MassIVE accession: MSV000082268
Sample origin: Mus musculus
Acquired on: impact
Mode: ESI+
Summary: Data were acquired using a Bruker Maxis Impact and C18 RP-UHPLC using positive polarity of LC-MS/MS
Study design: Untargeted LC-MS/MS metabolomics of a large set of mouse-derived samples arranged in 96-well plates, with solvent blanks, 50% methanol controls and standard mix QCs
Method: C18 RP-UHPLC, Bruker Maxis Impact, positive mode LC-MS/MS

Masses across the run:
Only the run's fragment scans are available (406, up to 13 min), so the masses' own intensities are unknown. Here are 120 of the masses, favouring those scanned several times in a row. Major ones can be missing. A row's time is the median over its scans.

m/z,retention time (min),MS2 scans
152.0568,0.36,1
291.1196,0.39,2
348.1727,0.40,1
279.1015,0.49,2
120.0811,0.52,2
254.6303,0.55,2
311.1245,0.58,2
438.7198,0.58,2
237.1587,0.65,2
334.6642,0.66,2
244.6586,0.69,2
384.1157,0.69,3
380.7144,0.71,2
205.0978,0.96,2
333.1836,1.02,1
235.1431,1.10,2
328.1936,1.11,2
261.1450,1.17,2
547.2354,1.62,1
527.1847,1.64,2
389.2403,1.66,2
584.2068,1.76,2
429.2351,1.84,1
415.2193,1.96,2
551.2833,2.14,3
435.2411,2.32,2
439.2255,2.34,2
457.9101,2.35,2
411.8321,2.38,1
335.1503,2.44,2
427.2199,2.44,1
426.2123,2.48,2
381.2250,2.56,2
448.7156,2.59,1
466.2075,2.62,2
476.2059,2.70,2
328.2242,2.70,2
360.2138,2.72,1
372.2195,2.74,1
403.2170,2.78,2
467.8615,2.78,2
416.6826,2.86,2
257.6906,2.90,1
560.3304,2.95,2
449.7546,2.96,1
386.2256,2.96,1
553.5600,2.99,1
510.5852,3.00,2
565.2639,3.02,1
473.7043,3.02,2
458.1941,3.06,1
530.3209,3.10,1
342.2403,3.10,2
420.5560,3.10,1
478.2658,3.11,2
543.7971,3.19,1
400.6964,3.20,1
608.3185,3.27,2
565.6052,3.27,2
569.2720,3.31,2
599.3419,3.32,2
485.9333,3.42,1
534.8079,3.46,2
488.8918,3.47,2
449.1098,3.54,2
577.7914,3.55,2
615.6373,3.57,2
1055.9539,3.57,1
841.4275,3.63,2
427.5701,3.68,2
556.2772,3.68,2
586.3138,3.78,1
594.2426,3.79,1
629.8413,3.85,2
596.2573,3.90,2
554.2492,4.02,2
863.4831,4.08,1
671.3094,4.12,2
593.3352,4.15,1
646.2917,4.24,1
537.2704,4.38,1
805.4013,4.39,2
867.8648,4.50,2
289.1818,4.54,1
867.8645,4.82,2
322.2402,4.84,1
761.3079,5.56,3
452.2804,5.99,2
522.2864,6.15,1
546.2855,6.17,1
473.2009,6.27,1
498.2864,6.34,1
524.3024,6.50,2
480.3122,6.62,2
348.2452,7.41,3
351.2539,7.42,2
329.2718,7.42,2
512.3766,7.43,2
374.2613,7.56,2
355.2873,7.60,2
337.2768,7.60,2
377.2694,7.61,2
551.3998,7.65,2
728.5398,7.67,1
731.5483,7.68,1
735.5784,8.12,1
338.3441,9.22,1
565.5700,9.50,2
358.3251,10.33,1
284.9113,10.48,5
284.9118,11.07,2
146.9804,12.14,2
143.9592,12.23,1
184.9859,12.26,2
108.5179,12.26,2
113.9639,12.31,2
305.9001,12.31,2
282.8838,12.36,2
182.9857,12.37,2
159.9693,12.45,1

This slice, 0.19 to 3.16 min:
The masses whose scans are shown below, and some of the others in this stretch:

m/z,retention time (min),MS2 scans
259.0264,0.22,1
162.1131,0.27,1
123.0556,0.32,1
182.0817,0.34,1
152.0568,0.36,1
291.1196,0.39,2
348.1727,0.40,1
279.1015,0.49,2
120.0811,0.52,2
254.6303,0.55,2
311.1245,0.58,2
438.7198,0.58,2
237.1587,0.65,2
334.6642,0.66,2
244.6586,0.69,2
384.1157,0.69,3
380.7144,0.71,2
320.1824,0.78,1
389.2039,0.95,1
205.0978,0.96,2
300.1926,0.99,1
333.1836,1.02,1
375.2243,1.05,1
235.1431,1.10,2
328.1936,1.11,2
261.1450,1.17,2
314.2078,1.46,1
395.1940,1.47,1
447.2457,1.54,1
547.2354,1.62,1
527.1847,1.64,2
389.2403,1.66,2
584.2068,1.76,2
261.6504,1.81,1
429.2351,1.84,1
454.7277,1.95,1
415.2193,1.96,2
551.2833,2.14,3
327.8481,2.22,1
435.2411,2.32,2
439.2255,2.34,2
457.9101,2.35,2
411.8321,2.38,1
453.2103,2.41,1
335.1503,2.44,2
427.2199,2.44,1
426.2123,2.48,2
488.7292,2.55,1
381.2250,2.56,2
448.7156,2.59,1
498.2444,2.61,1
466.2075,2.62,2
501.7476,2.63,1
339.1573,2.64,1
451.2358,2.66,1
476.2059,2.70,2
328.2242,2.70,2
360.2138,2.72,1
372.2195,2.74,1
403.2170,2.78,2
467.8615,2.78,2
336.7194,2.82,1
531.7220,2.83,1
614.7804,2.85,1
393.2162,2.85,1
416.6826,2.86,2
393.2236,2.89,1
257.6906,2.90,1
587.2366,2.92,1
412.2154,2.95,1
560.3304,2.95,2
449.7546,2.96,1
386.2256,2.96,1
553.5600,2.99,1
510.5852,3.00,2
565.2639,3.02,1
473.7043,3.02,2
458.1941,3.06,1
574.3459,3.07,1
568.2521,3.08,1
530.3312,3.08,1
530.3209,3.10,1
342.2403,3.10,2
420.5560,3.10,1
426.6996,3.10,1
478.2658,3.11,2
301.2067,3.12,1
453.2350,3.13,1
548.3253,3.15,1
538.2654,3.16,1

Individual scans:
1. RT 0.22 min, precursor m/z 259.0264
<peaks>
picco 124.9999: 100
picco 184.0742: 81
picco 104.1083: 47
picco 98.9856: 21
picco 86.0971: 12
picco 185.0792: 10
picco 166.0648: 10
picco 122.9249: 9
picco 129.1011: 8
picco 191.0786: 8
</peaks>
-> Unknown.

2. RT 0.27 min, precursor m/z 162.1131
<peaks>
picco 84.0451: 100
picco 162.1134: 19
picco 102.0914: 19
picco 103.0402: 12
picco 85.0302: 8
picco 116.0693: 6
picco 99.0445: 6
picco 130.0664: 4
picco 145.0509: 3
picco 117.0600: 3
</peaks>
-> Ion formula C7H16NO3+; adduct and structure open. Confidence 1.00.
Annotated peaks: m/z 84.0451 C4H6NO+ | m/z 85.0302 C4H5O2+ | m/z 99.0445 C5H7O2+ | m/z 102.0914 C5H12NO+ (C2H4O2 lost) | m/z 103.0402 C4H7O3+ (C3H9N lost) | m/z 162.1134 C7H16NO3+ (precursor)
Structure candidates for C7H16NO3 [M]+, most likely first: Carnitine, C[N+](C)(C)CC(O)CC(=O)O 24% | none of these 76%

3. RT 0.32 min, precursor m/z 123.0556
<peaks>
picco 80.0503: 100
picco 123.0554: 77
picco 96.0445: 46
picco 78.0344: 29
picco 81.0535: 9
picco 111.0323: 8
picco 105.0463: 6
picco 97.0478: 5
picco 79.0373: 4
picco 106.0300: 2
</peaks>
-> C6H6N2O, seen as [M+H]+; assigned to Nicotinamide, NC(=O)c1cccnc1. Confidence 0.91. Class: Pyridines and derivatives.
Annotated peaks: m/z 78.0344 C5H4N+ (CH3NO lost) | m/z 80.0503 C5H6N+ (HNCO lost) | m/z 96.0445 C5H6NO+ (HCN lost) | m/z 105.0463 C6H5N2+ (H2O lost) | m/z 123.0554 C6H7N2O+ (precursor)
Structure candidates for C6H6N2O [M+H]+, most likely first: Nicotinamide, NC(=O)c1cccnc1 91% | none of these 9%

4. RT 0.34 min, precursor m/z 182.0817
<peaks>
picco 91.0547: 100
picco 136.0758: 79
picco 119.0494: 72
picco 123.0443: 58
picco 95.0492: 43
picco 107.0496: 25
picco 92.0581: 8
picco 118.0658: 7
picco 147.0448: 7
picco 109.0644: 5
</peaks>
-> Tyrosine, C9H11NO3, [M+H]+, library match (level 2). SMILES OC(=O)C(N)Cc1ccc(O)cc1. Compound class: Organic acids and derivatives > Carboxylic acids and derivatives.
Annotated peaks: m/z 91.0547 C7H7+ benzyl/tropylium | m/z 95.0492 C6H7O+ (C3H5NO2 lost) | m/z 107.0496 C7H7O+ hydroxybenzyl | m/z 109.0644 C7H9O+ (C2H3NO2 lost) | m/z 118.0658 C8H8N+ (CH2O2 + H2O lost) | m/z 119.0494 C8H7O+ (CH5NO2 lost) | m/z 123.0443 C7H7O2+ (C2H5NO lost) | m/z 136.0758 C8H10NO+ tyrosine immonium | m/z 147.0448 C9H7O2+ (H2O + NH3 lost)

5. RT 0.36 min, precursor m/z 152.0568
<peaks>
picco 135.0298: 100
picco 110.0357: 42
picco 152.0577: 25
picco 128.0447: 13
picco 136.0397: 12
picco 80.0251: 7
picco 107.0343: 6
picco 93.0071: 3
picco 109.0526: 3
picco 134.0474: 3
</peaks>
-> C5H5N5O, seen as [M+H]+. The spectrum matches guanine, Nc1nc(O)c2[nH]cnc2n1 (MSI level 2). (Organoheterocyclic compounds / Imidazopyrimidines).
Annotated peaks: m/z 109.0526 C4H5N4+ (HNCO lost) | m/z 110.0357 C4H4N3O+ (CH2N2 lost) | m/z 134.0474 C5H4N5+ (H2O lost) | m/z 135.0298 C5H3N4O+ (NH3 lost) | m/z 152.0577 C5H6N5O+ (precursor)

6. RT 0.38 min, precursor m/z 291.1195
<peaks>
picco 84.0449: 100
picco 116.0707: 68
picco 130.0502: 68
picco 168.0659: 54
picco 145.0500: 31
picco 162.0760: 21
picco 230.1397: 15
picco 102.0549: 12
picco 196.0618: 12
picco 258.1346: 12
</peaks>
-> Ion C11H19N2O7+, likely [M+H]+ of C11H18N2O7; structure open. Confidence 0.95. Class: Carboxylic acids and derivatives.
Annotated peaks: m/z 84.0449 C4H6NO+ | m/z 102.0549 C4H8NO2+ (C7H11NO5 lost) | m/z 116.0707 C5H10NO2+ (C6H9NO5 lost) | m/z 130.0502 C5H8NO3+ (C6H11NO4 lost) | m/z 145.0500 C6H9O4+ (C5H10N2O3 lost) | m/z 162.0760 C6H12NO4+ (C5H7NO3 lost) | m/z 168.0659 C8H10NO3+ (C3H9NO4 lost) | m/z 196.0618 C9H10NO4+
Structure candidates for C11H18N2O7 [M+H]+, most likely first: COC(=O)CCC(NC(=O)CCC(N)C(=O)O)C(=O)O (in silico) 15% | NC(=O)CCC(NC(CCCC(=O)O)C(=O)O)C(=O)O 6% | none of these 79%

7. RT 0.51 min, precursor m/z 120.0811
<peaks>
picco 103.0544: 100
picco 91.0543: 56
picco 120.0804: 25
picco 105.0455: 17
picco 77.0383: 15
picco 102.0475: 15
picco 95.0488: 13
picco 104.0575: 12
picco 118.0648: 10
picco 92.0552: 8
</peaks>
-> Ion formula C8H10N+; adduct and structure open. May be an in-source fragment. Confidence 1.00.
Annotated peaks: m/z 77.0383 C6H5+ (C2H5N lost) | m/z 91.0543 C7H7+ (CH3N lost) | m/z 103.0544 C8H7+ (NH3 lost)

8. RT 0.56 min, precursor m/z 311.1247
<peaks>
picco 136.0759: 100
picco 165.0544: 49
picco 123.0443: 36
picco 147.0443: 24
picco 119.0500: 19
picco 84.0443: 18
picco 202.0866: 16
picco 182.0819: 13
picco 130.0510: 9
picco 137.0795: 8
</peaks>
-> C14H18N2O6, seen as [M+H]+. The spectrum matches Glutamyltyrosine, NC(CCC(=O)NC(Cc1ccc(O)cc1)C(=O)O)C(=O)O (MSI level 2). Stereochemistry is not determined. Class: Organic acids and derivatives > Carboxylic acids and derivatives.
Annotated peaks: m/z 84.0443 C4H6NO+ | m/z 119.0500 C8H7O+ (C6H12N2O5 lost) | m/z 123.0443 C7H7O2+ (C7H12N2O4 lost) | m/z 130.0510 C5H8NO3+ (C9H11NO3 lost) | m/z 136.0759 C8H10NO+ tyrosine immonium | m/z 147.0443 C9H7O2+ (C5H12N2O4 lost) | m/z 165.0544 C9H9O3+ (C5H10N2O3 lost) | m/z 182.0819 C9H12NO3+ (C5H7NO3 lost) | m/z 202.0866 C12H12NO2+ (C2H7NO4 lost)

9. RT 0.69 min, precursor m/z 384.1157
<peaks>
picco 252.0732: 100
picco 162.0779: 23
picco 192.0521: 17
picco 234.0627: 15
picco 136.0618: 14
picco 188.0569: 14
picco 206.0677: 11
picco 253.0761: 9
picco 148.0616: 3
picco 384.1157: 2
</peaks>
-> Putatively S-N6-succinyladenosine (C14H17N5O8, [M+H]+): O=C(O)CC(Nc1ncnc2c1ncn2C1OC(CO)C(O)C1O)C(=O)O. Class: Nucleosides, nucleotides, and analogues > Purine nucleosides.

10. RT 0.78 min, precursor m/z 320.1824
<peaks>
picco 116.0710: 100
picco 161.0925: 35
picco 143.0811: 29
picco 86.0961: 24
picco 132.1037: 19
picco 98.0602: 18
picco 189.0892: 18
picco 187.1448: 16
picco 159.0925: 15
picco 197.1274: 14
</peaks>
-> Ion C13H26N3O6+, likely [M+H]+ of C13H25N3O6; structure open. Confidence 0.98. Class: Carboxylic acids and derivatives.
Annotated peaks: m/z 86.0961 C5H12N+ | m/z 98.0602 C5H8NO+ | m/z 116.0710 C5H10NO2+ | m/z 132.1037 C6H14NO2+ (C7H12N2O4 lost) | m/z 143.0811 C6H11N2O2+ (C7H15NO4 lost) | m/z 159.0925 C10H11N2+ | m/z 161.0925 C6H13N2O3+ (C7H13NO3 lost) | m/z 187.1448 C9H19N2O2+ (C4H7NO4 lost) | m/z 189.0892 C7H13N2O4+ (C6H13NO2 lost)
Structure candidates for C13H25N3O6 [M+H]+, most likely first: Ser-Thr-Ile, CCC(C)C(NC(=O)C(NC(=O)C(N)CO)C(C)O)C(=O)O 11% | Ser-Thr-Leu, CC(C)CC(NC(=O)C(NC(=O)C(N)CO)C(C)O)C(=O)O 10% | none of these 79%

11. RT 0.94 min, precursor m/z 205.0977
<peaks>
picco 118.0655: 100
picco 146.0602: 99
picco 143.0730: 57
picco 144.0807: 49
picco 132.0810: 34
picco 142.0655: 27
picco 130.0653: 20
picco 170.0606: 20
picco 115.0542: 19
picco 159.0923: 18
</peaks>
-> [M+H]+ of Tryptophan (C11H12N2O2); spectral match. c12ccccc1[nH]cc2CC(N)C(=O)O Isomers are not excluded. Belongs to Organoheterocyclic compounds > Indoles and derivatives.
Annotated peaks: m/z 115.0542 C9H7+ (C2H6N2O2 lost) | m/z 118.0655 C8H8N+ (C3H5NO2 lost) | m/z 130.0653 C9H8N+ indolylmethyl (quinolinium) | m/z 132.0810 C9H10N+ (C2H3NO2 lost) | m/z 142.0655 C10H8N+ (CH5NO2 lost) | m/z 144.0807 C10H10N+ (CH3NO2 lost) | m/z 146.0602 C9H8NO+ (C2H5NO lost) | m/z 159.0923 C10H11N2+ tryptophan immonium | m/z 170.0606 C11H8NO+ (H2O + NH3 lost)

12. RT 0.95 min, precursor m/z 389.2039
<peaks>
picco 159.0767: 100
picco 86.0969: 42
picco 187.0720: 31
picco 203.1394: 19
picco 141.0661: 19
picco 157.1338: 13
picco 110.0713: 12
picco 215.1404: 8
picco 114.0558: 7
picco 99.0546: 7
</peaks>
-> Ion C16H29N4O7+, likely [M+H]+ of C16H28N4O7; structure open. Confidence 0.98.
Annotated peaks: m/z 86.0969 C5H12N+ | m/z 99.0546 C4H7N2O+ | m/z 110.0713 C5H8N3+ | m/z 114.0558 C5H8NO2+ | m/z 141.0661 C6H9N2O2+ | m/z 157.1338 C8H17N2O+ | m/z 159.0767 C6H11N2O3+ | m/z 187.0720 C7H11N2O4+ | m/z 203.1394 C9H19N2O3+ (C7H10N2O4 lost) | m/z 215.1404 C10H19N2O3+ (C6H10N2O4 lost)

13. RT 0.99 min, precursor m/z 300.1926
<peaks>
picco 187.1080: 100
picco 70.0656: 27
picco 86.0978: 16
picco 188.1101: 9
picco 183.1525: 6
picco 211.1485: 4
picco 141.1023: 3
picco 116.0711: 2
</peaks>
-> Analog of diprotin A (CCC(C)C(N)C(=O)N1CCCC1C(=O)NC(C(=O)O)C(C)CC); mass difference -42.0470, -C3H6. So [M+H]+ of C14H25N3O4.
Annotated peaks: m/z 70.0656 C4H8N+ | m/z 86.0978 C5H12N+ | m/z 116.0711 C5H10NO2+ (C9H16N2O2 lost) | m/z 141.1023 C7H13N2O+ (C7H13NO3 lost) | m/z 187.1080 C8H15N2O3+ (C6H11NO lost)

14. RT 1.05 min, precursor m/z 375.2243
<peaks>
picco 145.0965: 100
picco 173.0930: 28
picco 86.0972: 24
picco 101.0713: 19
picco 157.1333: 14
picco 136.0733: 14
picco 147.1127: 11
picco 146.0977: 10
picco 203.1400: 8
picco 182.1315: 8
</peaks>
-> Ion C16H31N4O6+, likely [M+H]+ of C16H30N4O6; structure open. Confidence 0.93. Class: Polypeptides.
Annotated peaks: m/z 86.0972 C5H12N+ | m/z 101.0713 C4H9N2O+ | m/z 136.0733 C3H10N3O3+ | m/z 145.0965 C6H13N2O2+ | m/z 147.1127 C6H15N2O2+ | m/z 157.1333 C8H17N2O+ | m/z 173.0930 C7H13N2O3+ | m/z 203.1400 C9H19N2O3+ (C7H12N2O3 lost)
Structure candidates for C16H30N4O6 [M+H]+, most likely first: CC(C)CC(NC(=O)C(C)NC(=O)C(C)NC(=O)C(N)C(C)O)C(=O)O (in silico) 7% | CCC(C)C(NC(=O)C(C)NC(=O)C(C)NC(=O)C(N)C(C)O)C(=O)O (in silico) 4% | CC(C)CC(NC(=O)C(C)NC(=O)C(N)C(C)O)C(=O)NC(C)C(=O)O 3% | none of these 86%

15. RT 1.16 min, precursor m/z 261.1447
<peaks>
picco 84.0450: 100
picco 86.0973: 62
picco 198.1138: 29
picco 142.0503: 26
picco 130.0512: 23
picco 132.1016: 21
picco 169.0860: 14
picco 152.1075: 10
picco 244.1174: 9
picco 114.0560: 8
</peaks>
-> Tentative: gamma-Glutamylleucine (C11H20N2O5, [M+H]+), CC(C)CC(NC(=O)CCC(N)C(=O)O)C(=O)O, or a close isomer. (Organic acids and derivatives > Carboxylic acids and derivatives).
Annotated peaks: m/z 84.0450 C4H6NO+ (C7H15NO4 lost) | m/z 86.0973 C5H12N+ (C6H9NO5 lost) | m/z 130.0512 C5H8NO3+ (C6H13NO2 lost) | m/z 132.1016 C6H14NO2+ (C5H7NO3 lost) | m/z 142.0503 C6H8NO3+ (C5H13NO2 lost) | m/z 152.1075 C9H14NO+ (C2H7NO4 lost) | m/z 198.1138 C10H16NO3+ (CH5NO2 lost)

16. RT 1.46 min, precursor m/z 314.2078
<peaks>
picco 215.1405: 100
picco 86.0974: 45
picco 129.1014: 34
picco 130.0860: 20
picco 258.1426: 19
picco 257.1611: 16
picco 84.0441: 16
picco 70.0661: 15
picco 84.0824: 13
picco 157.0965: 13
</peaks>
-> Ion C15H28N3O4+, likely [M+H]+ of C15H27N3O4; structure open. Confidence 0.92.
Annotated peaks: m/z 70.0661 C4H8N+ | m/z 84.0441 C4H6NO+ | m/z 84.0824 C5H10N+ | m/z 86.0974 C5H12N+ | m/z 130.0860 C6H12NO2+ (C9H16N2O2 lost) | m/z 157.0965 C7H13N2O2+ (C8H15NO2 lost) | m/z 215.1405 C10H19N2O3+ (C5H9NO lost)
Structure candidates for C15H27N3O4 [M+H]+, most likely first: Val-Pro-Val, CC(C)C(N)C(=O)N1CCCC1C(=O)NC(C(=O)O)C(C)C 21% | Pro-Val-Val, CC(C)C(NC(=O)C(NC(=O)C1CCCN1)C(C)C)C(=O)O 6% | none of these 73%

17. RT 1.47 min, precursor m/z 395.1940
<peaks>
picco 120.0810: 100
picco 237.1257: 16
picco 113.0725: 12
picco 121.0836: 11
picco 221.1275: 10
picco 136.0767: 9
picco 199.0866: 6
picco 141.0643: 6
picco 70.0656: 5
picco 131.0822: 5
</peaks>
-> Ion C18H27N4O6+, likely [M+H]+ of C18H26N4O6; structure open. Confidence 0.99. Class: Polypeptides.
Annotated peaks: m/z 70.0656 C4H8N+ | m/z 113.0725 C5H9N2O+ | m/z 131.0822 C5H11N2O2+ | m/z 136.0767 C8H10NO+ | m/z 199.0866 C12H11N2O+ (C6H16N2O5 lost) | m/z 237.1257 C12H17N2O3+ (C6H10N2O3 lost)
Structure candidates for C18H26N4O6 [M+H]+, most likely first: CC(NC(=O)C(Cc1ccccc1)NC(=O)C(NC(=O)CN)C(C)O)C(=O)O (in silico) 20% | none of these 80%

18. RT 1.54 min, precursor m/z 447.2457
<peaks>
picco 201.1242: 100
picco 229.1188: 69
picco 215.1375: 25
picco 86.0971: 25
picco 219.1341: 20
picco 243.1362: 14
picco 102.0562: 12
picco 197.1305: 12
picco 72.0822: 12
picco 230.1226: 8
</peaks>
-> Ion C19H35N4O8+, likely [M+H]+ of C19H34N4O8; structure open. Confidence 0.98. Class: Polypeptides.
Annotated peaks: m/z 72.0822 C4H10N+ | m/z 86.0971 C5H12N+ | m/z 102.0562 C4H8NO2+ | m/z 197.1305 C10H17N2O2+ | m/z 201.1242 C9H17N2O3+ | m/z 219.1341 C9H19N2O4+ | m/z 229.1188 C10H17N2O4+ | m/z 243.1362 C11H19N2O4+
Structure candidates for C19H34N4O8 [M+H]+, most likely first: CC(C)CC(NC(=O)C(CCC(=O)O)NC(=O)C(N)C(C)C)C(=O)NC(CO)C(=O)O (in silico) 12% | CCC(C)C(NC(=O)C(CCC(=O)O)NC(=O)C(N)C(C)C)C(=O)NC(CO)C(=O)O (in silico) 5% | none of these 83%

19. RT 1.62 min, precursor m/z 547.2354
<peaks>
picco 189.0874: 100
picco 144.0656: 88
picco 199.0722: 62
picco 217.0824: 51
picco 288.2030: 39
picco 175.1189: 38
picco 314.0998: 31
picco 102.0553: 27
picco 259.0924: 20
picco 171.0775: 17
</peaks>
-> By mass alone: 102.0553 C4H8NO2+.

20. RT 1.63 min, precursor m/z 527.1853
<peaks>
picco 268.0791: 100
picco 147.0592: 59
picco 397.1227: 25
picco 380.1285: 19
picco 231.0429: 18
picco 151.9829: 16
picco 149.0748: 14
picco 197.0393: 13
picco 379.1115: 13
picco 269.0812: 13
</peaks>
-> Ion C19H35N4O9S2+, likely [M+H]+ of C19H34N4O9S2; structure open. Confidence 0.91. Class: Carboxylic acids and derivatives.
Annotated peaks: m/z 147.0592 C5H11N2OS+ | m/z 149.0748 C5H13N2OS+ | m/z 380.1285 C17H22N3O5S+
Structure candidates for C19H34N4O9S2 [M+H]+, most likely first: CC(C)(CO)C(O)C(=O)NCCC(=O)NCCSSCC(NC(=O)CCC(N)C(=O)O)C(=O)O (in silico) 21% | none of these 79%

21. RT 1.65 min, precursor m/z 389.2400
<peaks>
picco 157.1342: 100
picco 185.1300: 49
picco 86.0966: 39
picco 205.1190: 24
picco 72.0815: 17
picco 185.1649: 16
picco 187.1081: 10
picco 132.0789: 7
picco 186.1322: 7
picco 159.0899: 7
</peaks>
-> Ion C17H33N4O6+, likely [M+H]+ of C17H32N4O6; structure open. Confidence 0.98. Class: Polypeptides.
Annotated peaks: m/z 72.0815 C4H10N+ | m/z 86.0966 C5H12N+ | m/z 157.1342 C8H17N2O+ | m/z 185.1300 C9H17N2O2+ | m/z 185.1649 C10H21N2O+ | m/z 187.1081 C8H15N2O3+ | m/z 205.1190 C8H17N2O4+ (C9H16N2O2 lost)

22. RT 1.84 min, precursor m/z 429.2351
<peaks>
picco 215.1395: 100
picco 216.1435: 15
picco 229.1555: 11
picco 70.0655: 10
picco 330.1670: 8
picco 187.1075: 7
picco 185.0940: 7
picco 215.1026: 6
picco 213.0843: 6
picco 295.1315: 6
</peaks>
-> Ion C19H33N4O7+, likely [M+H]+ of C19H32N4O7; structure open. Confidence 1.00. Class: Polypeptides.
Annotated peaks: m/z 70.0655 C4H8N+ | m/z 185.0940 C8H13N2O3+ | m/z 187.1075 C8H15N2O3+ | m/z 213.0843 C4H13N4O6+ | m/z 215.1026 C9H15N2O4+ | m/z 215.1395 C10H19N2O3+ | m/z 229.1555 C11H21N2O3+ | m/z 295.1315 C14H19N2O5+ (C5H14N2O2 lost) | m/z 330.1670 C14H24N3O6+ (C5H9NO lost)
Structure candidates for C19H32N4O7 [M+H]+, most likely first: CC(C)C(N)C(=O)NC(CC(=O)O)C(=O)N1CCCC1C(=O)NC(C(=O)O)C(C)C (in silico) 16% | none of these 84%

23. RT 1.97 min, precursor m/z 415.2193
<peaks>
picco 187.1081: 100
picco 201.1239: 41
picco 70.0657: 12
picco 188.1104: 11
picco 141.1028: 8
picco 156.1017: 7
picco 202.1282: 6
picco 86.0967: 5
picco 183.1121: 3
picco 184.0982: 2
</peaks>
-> Ion C18H31N4O7+, likely [M+H]+ of C18H30N4O7; structure open. Confidence 0.99. Class: Polypeptides.
Annotated peaks: m/z 70.0657 C4H8N+ | m/z 86.0967 C5H12N+ | m/z 141.1028 C7H13N2O+ | m/z 156.1017 C8H14NO2+ | m/z 187.1081 C8H15N2O3+ | m/z 201.1239 C9H17N2O3+
Structure candidates for C18H30N4O7 [M+H]+, most likely first: CCC(C)C(NC(=O)C(N)CC(=O)O)C(=O)N1CCCC1C(=O)NC(C)C(=O)O (in silico) 8% | CC(C)CC(NC(=O)C(N)CC(=O)O)C(=O)N1CCCC1C(=O)NC(C)C(=O)O (in silico) 4% | none of these 88%

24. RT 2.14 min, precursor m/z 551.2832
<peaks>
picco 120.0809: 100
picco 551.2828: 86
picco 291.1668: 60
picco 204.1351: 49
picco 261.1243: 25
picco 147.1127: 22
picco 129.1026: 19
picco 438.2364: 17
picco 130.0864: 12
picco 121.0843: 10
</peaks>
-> Ion C25H39N6O8+, likely [M+H]+ of C25H38N6O8; structure open. Confidence 0.98. Class: Polypeptides.
Annotated peaks: m/z 130.0864 C6H12NO2+ | m/z 147.1127 C6H15N2O2+ | m/z 204.1351 C8H18N3O3+ | m/z 261.1243 C14H17N2O3+ | m/z 291.1668 C11H23N4O5+ | m/z 438.2364 C20H32N5O6+ (C5H7NO2 lost) | m/z 551.2828 C25H39N6O8+ (precursor)
Structure candidates for C25H38N6O8 [M+H]+, most likely first: CC(=O)NC(C)C(=O)NC(Cc1ccccc1)C(=O)NC(CO)C(=O)NCC(=O)NC(CCCCN)C(=O)O (in silico) 23% | none of these 77%

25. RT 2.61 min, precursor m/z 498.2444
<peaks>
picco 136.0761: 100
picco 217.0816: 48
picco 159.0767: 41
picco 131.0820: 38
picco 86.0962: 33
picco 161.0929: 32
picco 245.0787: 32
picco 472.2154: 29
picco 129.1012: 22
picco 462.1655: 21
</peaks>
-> By mass alone: 86.0962 C5H12N+.

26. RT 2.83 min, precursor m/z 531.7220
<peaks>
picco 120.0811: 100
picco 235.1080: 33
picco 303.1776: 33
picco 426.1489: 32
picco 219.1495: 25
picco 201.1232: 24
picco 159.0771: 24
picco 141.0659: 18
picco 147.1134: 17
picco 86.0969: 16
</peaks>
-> By mass alone: 86.0969 C5H12N+.

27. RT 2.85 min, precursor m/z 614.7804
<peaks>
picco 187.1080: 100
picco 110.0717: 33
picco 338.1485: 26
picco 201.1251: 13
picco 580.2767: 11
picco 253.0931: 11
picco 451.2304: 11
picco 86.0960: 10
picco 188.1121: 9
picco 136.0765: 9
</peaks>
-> By mass alone: 86.0960 C5H12N+.

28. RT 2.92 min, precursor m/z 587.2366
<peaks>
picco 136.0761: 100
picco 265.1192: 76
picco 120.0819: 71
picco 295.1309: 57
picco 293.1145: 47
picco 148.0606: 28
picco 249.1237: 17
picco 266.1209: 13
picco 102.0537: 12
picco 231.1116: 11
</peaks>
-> Ion C28H35N4O10+, likely [M+H]+ of C28H34N4O10; structure open. Confidence 0.99. Class: Polypeptides.
Annotated peaks: m/z 136.0761 C8H10NO+ | m/z 148.0606 C5H10NO4+ | m/z 249.1237 C13H17N2O3+ | m/z 265.1192 C13H17N2O4+ | m/z 293.1145 C14H17N2O5+ | m/z 295.1309 C14H19N2O5+
Structure candidates for C28H34N4O10 [M+H]+, most likely first: NC(Cc1ccc(O)cc1)C(=O)NC(CCC(=O)O)C(=O)NC(Cc1ccccc1)C(=O)NC(CCC(=O)O)C(=O)O (in silico) 21% | none of these 79%

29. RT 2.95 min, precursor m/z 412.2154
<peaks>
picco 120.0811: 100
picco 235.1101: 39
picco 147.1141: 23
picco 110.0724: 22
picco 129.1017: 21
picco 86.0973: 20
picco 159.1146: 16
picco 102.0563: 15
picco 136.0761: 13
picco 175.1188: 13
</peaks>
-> By mass alone: 102.0563 C4H8NO2+, 86.0973 C5H12N+.

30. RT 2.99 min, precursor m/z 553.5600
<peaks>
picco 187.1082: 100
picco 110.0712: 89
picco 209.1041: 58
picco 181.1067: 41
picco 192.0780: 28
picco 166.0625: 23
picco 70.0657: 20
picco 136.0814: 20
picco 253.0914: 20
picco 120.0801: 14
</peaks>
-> By mass alone: 70.0657 C4H8N+.

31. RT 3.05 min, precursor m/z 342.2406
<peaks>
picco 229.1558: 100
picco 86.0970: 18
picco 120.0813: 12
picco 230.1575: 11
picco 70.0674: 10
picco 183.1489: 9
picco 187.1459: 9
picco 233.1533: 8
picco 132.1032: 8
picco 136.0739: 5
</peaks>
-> C17H31N3O4, [M+H]+: diprotin A or an isomer (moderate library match). CCC(C)C(N)C(=O)N1CCCC1C(=O)NC(C(=O)O)C(C)CC. Class: Organic acids and derivatives > Carboxylic acids and derivatives.
Annotated peaks: m/z 86.0970 C5H12N+ | m/z 132.1032 C6H14NO2+ | m/z 183.1489 C10H19N2O+ (C7H13NO3 lost) | m/z 229.1558 C11H21N2O3+ (C6H11NO lost)

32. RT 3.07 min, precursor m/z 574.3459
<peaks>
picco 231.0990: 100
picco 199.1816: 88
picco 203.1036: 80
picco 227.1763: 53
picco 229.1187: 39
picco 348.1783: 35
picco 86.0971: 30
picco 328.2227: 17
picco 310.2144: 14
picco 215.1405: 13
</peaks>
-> Ion C26H48N5O9+, likely [M+H]+ of C26H47N5O9; structure open. Confidence 0.99.
Annotated peaks: m/z 86.0971 C5H12N+ | m/z 199.1816 C11H23N2O+ | m/z 203.1036 C8H15N2O4+ | m/z 215.1405 C10H19N2O3+ | m/z 227.1763 C12H23N2O2+ | m/z 229.1187 C10H17N2O4+ | m/z 231.0990 C9H15N2O5+ | m/z 310.2144 C16H28N3O3+ | m/z 348.1783 C14H26N3O7+

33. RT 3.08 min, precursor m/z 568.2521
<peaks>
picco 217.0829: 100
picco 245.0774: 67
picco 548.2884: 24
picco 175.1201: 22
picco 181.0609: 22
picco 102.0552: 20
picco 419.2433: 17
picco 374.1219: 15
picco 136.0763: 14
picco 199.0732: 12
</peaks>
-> By mass alone: 102.0552 C4H8NO2+.

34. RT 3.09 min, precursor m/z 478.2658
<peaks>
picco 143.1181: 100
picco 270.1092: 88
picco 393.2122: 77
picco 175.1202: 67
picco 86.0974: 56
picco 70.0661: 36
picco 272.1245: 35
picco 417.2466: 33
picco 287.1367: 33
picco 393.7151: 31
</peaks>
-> Ion C21H37N5NaO6+, likely [M+Na]+ of C21H37N5O6; structure open. Another ion of the same compound would help confirm this. Confidence 0.71.
Annotated peaks: m/z 70.0661 C4H8N+ | m/z 86.0974 C5H12N+ | m/z 143.1181 C7H15N2O+ | m/z 417.2466 C20H34N4NaO4+ (CH3NO2 lost)

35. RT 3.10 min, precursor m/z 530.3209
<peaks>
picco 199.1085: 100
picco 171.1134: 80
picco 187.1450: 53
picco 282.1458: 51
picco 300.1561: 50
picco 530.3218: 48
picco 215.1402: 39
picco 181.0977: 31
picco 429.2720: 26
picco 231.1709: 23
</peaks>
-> Ion C24H44N5O8+, likely [M+H]+ of C24H43N5O8; structure open. Confidence 0.98. Class: Polypeptides.
Annotated peaks: m/z 171.1134 C8H15N2O2+ | m/z 181.0977 C9H13N2O2+ | m/z 187.1450 C9H19N2O2+ | m/z 199.1085 C9H15N2O3+ | m/z 215.1402 C10H19N2O3+ | m/z 231.1709 C11H23N2O3+ | m/z 282.1458 C13H20N3O4+ | m/z 300.1561 C13H22N3O5+ | m/z 429.2720 C20H37N4O6+ (C4H7NO2 lost) | m/z 530.3218 C24H44N5O8+ (precursor)
Structure candidates for C24H43N5O8 [M+H]+, most likely first: CC(C)CC(NC(=O)C(NC(=O)C1CCCN1C(=O)C(N)C(C)O)C(C)O)C(=O)NC(C(=O)O)C(C)C (in silico) 5% | CCC(C)C(NC(=O)C(NC(=O)C1CCCN1C(=O)C(N)C(C)O)C(C)O)C(=O)NC(C(=O)O)C(C)C (in silico) 5% | none of these 90%

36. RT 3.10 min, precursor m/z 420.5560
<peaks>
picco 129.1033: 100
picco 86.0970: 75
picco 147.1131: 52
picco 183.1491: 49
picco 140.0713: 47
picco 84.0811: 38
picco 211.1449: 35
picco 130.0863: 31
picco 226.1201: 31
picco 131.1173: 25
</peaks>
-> By mass alone: 86.0970 C5H12N+, 84.0811 C5H10N+.

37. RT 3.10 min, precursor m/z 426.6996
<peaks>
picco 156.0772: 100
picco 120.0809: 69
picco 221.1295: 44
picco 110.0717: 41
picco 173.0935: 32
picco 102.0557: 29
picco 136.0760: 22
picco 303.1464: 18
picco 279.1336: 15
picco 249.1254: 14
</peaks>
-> By mass alone: 102.0557 C4H8NO2+.

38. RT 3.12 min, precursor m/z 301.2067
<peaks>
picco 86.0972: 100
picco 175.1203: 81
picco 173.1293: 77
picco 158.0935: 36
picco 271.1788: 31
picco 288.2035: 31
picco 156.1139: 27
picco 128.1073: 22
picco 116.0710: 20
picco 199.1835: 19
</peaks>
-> By mass alone: 86.0972 C5H12N+.

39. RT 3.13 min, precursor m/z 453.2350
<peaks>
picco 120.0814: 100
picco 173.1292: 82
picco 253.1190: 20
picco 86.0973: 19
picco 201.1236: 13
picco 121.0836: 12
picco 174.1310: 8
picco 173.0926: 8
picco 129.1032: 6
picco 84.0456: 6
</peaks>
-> Ion C21H33N4O7+, likely [M+H]+ of C21H32N4O7; structure open. Confidence 0.96. Class: Polypeptides.
Annotated peaks: m/z 84.0456 C4H6NO+ | m/z 86.0973 C5H12N+ | m/z 173.0926 C7H13N2O3+ | m/z 173.1292 C8H17N2O2+ | m/z 201.1236 C9H17N2O3+ | m/z 253.1190 C12H17N2O4+
Structure candidates for C21H32N4O7 [M+H]+, most likely first: CC(C)CC(NC(=O)C(N)CO)C(=O)NC(Cc1ccccc1)C(=O)NC(CO)C(=O)O (in silico) 8% | CCC(C)C(NC(=O)C(N)CO)C(=O)NC(Cc1ccccc1)C(=O)NC(CO)C(=O)O (in silico) 5% | none of these 87%

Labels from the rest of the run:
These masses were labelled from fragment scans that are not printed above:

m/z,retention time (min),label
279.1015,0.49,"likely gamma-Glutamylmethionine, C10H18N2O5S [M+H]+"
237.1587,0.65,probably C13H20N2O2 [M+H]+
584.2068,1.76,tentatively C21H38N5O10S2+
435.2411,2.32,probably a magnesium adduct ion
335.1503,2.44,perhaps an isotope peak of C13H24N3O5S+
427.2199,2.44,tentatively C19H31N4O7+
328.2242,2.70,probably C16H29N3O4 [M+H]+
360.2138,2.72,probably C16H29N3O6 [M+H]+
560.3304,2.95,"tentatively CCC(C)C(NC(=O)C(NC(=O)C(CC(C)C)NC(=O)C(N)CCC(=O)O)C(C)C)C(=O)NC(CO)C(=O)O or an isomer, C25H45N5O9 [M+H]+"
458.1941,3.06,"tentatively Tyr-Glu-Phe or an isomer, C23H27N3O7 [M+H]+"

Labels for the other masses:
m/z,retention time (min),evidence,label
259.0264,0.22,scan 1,unknown
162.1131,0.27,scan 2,C7H16NO3+
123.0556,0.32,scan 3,"Nicotinamide, C6H6N2O [M+H]+"
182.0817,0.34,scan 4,"putatively Tyrosine, C9H11NO3 [M+H]+"
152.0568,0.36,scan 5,"putatively guanine, C5H5N5O [M+H]+"
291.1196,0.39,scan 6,probably C11H18N2O7 [M+H]+
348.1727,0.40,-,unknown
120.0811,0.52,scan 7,C8H10N+
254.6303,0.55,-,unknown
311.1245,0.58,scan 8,"putatively Glutamyltyrosine, C14H18N2O6 [M+H]+"
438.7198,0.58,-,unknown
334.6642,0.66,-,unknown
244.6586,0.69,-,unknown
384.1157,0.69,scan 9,"putatively S-N6-succinyladenosine, C14H17N5O8 [M+H]+"
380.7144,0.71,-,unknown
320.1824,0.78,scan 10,probably C13H25N3O6 [M+H]+
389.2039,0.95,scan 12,probably C16H28N4O7 [M+H]+
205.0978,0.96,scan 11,"putatively Tryptophan, C11H12N2O2 [M+H]+"
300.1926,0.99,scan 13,probably C14H25N3O4 [M+H]+
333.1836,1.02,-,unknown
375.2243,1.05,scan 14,probably C16H30N4O6 [M+H]+
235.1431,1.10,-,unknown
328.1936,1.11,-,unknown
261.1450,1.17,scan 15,"tentatively gamma-Glutamylleucine or an isomer, C11H20N2O5 [M+H]+"
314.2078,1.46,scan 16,probably C15H27N3O4 [M+H]+
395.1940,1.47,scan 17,probably C18H26N4O6 [M+H]+
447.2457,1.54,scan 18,probably C19H34N4O8 [M+H]+
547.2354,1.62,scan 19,unknown
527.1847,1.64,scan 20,probably C19H34N4O9S2 [M+H]+
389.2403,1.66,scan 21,probably C17H32N4O6 [M+H]+
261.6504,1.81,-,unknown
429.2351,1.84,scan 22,probably C19H32N4O7 [M+H]+
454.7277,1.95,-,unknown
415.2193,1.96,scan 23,probably C18H30N4O7 [M+H]+
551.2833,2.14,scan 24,probably C25H38N6O8 [M+H]+
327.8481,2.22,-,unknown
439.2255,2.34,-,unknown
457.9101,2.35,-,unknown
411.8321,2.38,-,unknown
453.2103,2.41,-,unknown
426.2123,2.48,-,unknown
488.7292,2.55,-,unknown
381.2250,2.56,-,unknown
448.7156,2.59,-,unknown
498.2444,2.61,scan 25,unknown
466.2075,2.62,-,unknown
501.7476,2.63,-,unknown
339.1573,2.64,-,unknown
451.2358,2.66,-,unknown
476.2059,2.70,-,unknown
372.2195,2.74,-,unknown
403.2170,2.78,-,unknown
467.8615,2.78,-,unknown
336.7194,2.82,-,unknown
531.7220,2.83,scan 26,unknown
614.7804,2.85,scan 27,unknown
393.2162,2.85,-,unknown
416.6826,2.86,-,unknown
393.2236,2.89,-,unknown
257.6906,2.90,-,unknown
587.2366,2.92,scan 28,probably C28H34N4O10 [M+H]+
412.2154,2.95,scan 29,unknown
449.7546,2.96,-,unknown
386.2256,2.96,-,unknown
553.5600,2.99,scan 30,unknown
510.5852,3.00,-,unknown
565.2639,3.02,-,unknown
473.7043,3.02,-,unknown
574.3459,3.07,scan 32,probably C26H47N5O9 [M+H]+
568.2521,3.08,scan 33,unknown
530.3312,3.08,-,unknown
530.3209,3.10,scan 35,probably C24H43N5O8 [M+H]+
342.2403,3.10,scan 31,"tentatively diprotin A or an isomer, C17H31N3O4 [M+H]+"
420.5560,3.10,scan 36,unknown
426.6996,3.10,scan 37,unknown
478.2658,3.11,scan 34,probably C21H37N5O6 [M+Na]+
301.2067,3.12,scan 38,unknown
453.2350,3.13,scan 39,probably C21H32N4O7 [M+H]+
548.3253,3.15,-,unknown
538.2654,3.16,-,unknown